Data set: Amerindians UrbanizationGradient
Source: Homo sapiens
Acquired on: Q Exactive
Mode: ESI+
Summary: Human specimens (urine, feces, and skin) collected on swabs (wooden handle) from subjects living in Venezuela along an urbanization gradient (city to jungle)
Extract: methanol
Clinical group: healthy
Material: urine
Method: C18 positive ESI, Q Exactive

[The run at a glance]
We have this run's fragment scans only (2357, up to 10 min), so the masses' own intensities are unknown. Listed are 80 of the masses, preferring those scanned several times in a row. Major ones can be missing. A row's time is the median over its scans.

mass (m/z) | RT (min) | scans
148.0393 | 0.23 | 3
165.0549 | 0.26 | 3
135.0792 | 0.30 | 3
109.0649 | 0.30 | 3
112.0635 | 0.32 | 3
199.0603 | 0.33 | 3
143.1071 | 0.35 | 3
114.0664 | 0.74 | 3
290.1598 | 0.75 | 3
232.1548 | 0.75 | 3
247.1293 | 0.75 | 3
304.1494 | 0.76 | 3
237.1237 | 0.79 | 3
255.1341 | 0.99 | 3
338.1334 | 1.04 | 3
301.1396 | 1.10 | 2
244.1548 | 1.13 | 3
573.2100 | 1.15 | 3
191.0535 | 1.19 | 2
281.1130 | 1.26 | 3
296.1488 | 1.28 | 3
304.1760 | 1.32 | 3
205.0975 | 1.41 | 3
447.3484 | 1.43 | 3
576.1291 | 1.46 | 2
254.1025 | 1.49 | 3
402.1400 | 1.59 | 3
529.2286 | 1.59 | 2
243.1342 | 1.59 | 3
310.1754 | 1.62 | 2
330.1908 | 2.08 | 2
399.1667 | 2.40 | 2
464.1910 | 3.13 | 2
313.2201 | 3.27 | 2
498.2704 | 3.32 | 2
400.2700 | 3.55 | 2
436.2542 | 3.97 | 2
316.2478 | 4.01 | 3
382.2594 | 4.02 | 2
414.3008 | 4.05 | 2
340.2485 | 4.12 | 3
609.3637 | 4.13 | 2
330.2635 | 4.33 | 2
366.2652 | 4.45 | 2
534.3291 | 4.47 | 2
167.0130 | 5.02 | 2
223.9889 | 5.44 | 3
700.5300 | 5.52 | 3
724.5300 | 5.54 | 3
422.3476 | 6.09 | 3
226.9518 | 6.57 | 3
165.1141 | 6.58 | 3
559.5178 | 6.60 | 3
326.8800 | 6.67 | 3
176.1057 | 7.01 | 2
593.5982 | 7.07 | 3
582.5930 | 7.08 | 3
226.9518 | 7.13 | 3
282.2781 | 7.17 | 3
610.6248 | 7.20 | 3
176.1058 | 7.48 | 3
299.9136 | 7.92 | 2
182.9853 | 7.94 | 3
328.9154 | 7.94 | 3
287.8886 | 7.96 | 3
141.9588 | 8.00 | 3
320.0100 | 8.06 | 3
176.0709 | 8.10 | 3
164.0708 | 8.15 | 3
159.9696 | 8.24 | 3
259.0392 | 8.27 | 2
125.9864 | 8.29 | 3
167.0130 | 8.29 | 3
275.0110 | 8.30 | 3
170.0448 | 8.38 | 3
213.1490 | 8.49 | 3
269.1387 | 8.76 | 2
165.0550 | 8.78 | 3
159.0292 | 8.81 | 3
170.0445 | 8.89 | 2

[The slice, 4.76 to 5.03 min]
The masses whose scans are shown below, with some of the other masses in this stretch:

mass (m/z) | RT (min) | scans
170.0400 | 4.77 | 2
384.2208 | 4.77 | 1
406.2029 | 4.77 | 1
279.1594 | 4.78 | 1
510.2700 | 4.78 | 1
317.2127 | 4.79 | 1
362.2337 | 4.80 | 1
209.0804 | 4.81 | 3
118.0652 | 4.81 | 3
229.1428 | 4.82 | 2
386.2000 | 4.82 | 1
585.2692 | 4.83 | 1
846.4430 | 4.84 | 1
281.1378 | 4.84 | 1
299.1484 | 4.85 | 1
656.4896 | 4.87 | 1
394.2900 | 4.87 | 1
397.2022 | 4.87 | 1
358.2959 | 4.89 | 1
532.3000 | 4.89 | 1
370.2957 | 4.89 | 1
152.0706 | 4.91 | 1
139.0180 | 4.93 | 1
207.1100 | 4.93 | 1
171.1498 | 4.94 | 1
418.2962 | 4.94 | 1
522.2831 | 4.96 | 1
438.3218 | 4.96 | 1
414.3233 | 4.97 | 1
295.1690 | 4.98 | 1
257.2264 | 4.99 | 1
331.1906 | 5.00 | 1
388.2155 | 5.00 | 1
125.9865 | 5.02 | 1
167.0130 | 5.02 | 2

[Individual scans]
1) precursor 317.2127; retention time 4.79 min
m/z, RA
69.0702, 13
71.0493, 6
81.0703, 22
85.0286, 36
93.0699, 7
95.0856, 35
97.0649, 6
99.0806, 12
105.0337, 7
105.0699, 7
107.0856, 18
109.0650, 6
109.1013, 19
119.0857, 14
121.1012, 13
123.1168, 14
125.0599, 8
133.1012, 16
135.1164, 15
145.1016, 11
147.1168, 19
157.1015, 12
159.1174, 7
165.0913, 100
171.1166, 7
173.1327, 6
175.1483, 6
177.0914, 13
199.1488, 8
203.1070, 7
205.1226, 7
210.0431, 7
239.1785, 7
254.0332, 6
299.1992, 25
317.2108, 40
Ion formula probably C20H29O3+.

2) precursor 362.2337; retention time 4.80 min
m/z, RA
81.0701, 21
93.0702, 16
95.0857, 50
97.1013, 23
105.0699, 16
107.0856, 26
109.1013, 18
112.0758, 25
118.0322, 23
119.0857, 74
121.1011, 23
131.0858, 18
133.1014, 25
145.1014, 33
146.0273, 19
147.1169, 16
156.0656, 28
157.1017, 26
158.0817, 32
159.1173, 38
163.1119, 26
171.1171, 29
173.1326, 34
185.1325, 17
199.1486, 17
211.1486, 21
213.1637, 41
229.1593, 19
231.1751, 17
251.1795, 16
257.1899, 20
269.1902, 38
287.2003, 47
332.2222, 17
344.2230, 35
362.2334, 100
The ion is C21H32NO4+.

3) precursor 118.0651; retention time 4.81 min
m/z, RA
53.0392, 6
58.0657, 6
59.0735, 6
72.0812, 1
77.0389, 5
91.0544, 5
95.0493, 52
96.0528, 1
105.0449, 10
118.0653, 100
Ion formula probably C8H8N+.

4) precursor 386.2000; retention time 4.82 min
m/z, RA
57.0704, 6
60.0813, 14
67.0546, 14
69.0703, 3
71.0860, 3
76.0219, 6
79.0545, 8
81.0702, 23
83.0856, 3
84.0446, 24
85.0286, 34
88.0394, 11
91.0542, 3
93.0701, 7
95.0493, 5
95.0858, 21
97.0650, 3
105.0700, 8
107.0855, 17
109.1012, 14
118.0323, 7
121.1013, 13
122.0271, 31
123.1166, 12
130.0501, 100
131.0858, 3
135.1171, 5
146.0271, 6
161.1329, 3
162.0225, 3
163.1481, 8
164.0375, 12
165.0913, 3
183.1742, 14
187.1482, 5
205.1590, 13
C19H32NO5S+; most likely C19H31NO5S as [M+H]+. No structure assigned. Class: Carboxylic acids and derivatives.

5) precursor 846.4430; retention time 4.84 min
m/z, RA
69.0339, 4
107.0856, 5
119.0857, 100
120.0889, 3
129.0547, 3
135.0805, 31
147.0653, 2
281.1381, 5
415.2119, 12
By mass alone: 135.0805 C9H11O+, 119.0857 C9H11+.

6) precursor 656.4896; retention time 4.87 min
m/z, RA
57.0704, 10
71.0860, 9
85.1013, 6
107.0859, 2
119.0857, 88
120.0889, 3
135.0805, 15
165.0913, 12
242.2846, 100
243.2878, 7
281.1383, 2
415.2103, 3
By mass alone: 135.0805 C9H11O+, 119.0857 C9H11+, 85.1013 C6H13+, 71.0860 C5H11+, 57.0704 C4H9+. Tentative formulas, best first: C40H66NO6+ 0.80.

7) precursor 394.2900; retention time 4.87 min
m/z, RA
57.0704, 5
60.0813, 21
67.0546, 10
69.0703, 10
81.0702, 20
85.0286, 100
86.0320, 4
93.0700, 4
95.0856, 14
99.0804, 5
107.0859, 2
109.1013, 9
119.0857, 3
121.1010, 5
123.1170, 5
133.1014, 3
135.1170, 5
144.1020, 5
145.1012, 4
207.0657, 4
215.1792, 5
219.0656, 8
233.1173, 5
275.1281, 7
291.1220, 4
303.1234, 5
By mass alone: 95.0856 C7H11+, 85.0286 C4H5O2+, 81.0702 C6H9+, 69.0703 C5H9+, 60.0813 C3H10N+.

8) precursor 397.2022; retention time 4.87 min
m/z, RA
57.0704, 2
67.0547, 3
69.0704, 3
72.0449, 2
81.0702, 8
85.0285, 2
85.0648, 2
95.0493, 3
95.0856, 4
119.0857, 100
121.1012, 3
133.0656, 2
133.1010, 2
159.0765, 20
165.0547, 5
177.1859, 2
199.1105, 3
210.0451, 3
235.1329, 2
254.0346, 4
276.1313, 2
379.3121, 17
The ion is C24H29O5+. This scan alone may not settle the call.
Chance of each structure for C24H30O6 [M+H-H2O]+: Dimethyldibenzylidene sorbitol, Cc1ccc(C2OC3COC(c4ccc(C)c(C)c4)OC3C(C(O)CO)O2)cc1C 0.17; Cc1ccc(C)c(C2OC3COC(c4cc(C)ccc4C)OC3C(C(O)CO)O2)c1 0.06; something else 0.77

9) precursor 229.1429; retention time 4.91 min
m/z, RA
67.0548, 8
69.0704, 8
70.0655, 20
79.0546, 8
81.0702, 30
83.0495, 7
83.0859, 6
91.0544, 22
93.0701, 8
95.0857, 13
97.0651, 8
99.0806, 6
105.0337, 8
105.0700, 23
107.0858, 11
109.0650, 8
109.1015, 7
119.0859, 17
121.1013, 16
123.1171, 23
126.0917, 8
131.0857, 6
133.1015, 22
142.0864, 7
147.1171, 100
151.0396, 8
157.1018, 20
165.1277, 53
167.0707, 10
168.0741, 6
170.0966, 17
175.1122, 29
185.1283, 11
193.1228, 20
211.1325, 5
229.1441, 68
Precursor loses 2 H2O to 193.1228, 3 H2O to 175.1122, CH2O2 + H2O to 165.1277. By mass alone: 165.1277 C11H17O+, 123.1171 C9H15+, 121.1013 C9H13+, 81.0702 C6H9+, 70.0655 C4H8N+.

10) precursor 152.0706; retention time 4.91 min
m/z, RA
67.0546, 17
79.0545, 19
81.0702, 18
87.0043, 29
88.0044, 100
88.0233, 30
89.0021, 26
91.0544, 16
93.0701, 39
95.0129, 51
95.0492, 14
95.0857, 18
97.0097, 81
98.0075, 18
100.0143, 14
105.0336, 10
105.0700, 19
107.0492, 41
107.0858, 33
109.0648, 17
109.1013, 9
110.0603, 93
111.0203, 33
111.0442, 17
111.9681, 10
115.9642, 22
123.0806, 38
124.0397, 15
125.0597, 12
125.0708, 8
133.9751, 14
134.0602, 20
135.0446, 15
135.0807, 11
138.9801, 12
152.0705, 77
Precursor loses H2O to 134.0602, C2H2O to 110.0603, HNCO to 109.0648, CH3NO to 107.0492. The ion is C8H10NO2+.

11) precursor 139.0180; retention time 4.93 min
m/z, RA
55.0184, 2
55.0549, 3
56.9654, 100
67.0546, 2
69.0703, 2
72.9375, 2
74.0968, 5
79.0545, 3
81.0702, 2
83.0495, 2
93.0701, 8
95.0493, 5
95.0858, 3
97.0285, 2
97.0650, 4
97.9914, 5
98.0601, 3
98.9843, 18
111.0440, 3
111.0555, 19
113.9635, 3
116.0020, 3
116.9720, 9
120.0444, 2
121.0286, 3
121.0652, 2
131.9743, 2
Likely calcium adduct ion: CaC4H7N2O+.

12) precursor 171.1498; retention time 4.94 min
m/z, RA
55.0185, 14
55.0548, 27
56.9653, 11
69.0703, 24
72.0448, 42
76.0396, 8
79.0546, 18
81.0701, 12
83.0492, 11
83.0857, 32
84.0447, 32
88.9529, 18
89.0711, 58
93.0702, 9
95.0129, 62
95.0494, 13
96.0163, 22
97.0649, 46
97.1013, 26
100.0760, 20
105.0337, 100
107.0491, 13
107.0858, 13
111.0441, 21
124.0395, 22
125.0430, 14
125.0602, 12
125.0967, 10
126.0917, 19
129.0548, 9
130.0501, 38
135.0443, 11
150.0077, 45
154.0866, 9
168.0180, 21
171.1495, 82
Precursor loses C2H7N to 126.0917. The ion is C9H19N2O+. This scan alone may not settle the call.

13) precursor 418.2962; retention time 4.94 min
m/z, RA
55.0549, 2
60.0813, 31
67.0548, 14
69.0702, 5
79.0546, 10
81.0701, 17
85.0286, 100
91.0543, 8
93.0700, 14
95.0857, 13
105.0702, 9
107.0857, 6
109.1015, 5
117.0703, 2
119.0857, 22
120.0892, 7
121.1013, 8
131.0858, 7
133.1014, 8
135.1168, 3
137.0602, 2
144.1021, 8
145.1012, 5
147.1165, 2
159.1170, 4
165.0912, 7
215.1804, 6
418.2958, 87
A weak lead: CAR 18:5, C25H39NO4, [M+H]+.

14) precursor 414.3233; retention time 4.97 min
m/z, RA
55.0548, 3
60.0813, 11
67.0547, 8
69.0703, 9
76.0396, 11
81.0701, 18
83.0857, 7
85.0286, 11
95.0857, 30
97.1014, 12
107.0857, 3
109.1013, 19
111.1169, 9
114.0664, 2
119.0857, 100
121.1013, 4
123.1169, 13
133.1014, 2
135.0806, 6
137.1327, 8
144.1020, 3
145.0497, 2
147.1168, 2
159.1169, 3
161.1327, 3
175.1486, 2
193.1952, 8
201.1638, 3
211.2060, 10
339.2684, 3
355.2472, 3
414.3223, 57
The ion is C23H44NO5+.

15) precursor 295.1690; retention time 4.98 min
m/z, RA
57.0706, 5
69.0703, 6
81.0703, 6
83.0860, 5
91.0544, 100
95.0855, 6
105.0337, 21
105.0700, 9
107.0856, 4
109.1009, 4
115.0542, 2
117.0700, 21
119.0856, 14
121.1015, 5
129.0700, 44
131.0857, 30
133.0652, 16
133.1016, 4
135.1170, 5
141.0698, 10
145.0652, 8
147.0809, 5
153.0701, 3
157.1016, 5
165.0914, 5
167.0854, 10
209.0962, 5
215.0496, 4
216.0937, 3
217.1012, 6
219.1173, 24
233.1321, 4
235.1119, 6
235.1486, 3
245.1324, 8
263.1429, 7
Ion formula probably C20H23O2+.

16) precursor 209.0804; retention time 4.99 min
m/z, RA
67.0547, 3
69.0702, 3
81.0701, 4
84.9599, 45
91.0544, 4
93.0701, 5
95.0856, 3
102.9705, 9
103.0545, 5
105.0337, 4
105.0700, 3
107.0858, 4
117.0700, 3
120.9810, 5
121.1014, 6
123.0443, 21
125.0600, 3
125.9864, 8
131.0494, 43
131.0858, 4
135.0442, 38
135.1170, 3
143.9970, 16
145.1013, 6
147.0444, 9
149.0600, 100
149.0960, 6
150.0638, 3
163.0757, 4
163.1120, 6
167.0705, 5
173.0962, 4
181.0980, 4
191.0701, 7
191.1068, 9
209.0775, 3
Precursor loses C2H4O2 to 149.0600. Ion formula probably C11H13O4+. This spectrum alone may not be enough to confirm it.

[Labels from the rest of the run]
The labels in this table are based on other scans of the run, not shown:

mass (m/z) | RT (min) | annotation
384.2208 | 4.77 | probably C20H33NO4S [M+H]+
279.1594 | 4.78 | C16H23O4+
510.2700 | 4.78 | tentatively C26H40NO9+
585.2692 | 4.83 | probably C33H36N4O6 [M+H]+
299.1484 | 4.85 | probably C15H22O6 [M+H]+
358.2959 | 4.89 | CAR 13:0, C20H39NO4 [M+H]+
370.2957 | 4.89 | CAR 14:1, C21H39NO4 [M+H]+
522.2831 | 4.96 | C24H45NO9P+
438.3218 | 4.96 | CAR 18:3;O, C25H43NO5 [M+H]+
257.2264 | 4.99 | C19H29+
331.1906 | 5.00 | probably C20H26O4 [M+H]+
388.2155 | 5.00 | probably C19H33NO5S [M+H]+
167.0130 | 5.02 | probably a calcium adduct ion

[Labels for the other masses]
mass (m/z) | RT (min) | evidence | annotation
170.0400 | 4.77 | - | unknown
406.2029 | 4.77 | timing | probably [M+Na]+ of the molecule that gives 384.2208 (C20H33NO4S)
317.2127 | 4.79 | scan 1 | tentatively C20H29O3+
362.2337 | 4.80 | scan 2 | C21H32NO4+
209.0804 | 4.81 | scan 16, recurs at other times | tentatively C11H13O4+ (perhaps background, or a peak's tail)
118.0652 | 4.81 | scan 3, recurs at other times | tentatively C8H8N+ (perhaps background, or a peak's tail)
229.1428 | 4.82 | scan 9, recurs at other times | unknown (perhaps background, or a peak's tail)
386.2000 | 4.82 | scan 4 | probably C19H31NO5S [M+H]+
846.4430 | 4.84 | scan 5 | unknown
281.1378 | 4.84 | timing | probably [M+H-H2O]+ of the molecule that gives 299.1484 (C15H22O6)
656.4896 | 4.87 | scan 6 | unknown
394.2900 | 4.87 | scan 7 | unknown
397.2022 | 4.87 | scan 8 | probably C24H29O5+
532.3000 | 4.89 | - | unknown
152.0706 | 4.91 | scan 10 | probably C8H10NO2+
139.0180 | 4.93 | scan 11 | probably a calcium adduct ion
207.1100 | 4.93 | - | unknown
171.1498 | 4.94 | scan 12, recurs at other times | probably C9H19N2O+ (perhaps background, or a peak's tail)
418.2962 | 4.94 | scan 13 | tentatively CAR 18:5, C25H39NO4 [M+H]+
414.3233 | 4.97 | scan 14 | C23H44NO5+
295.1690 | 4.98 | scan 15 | tentatively C20H23O2+
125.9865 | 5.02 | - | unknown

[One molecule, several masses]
- At 4.77 min, 2 masses probably come from one molecule, C20H33NO4S: 384.2208 [M+H]+ and 406.2029 [M+Na]+.
- At 4.85 min, 2 masses probably come from one molecule, C15H22O6: 299.1484 [M+H]+ and 281.1378 [M+H-H2O]+.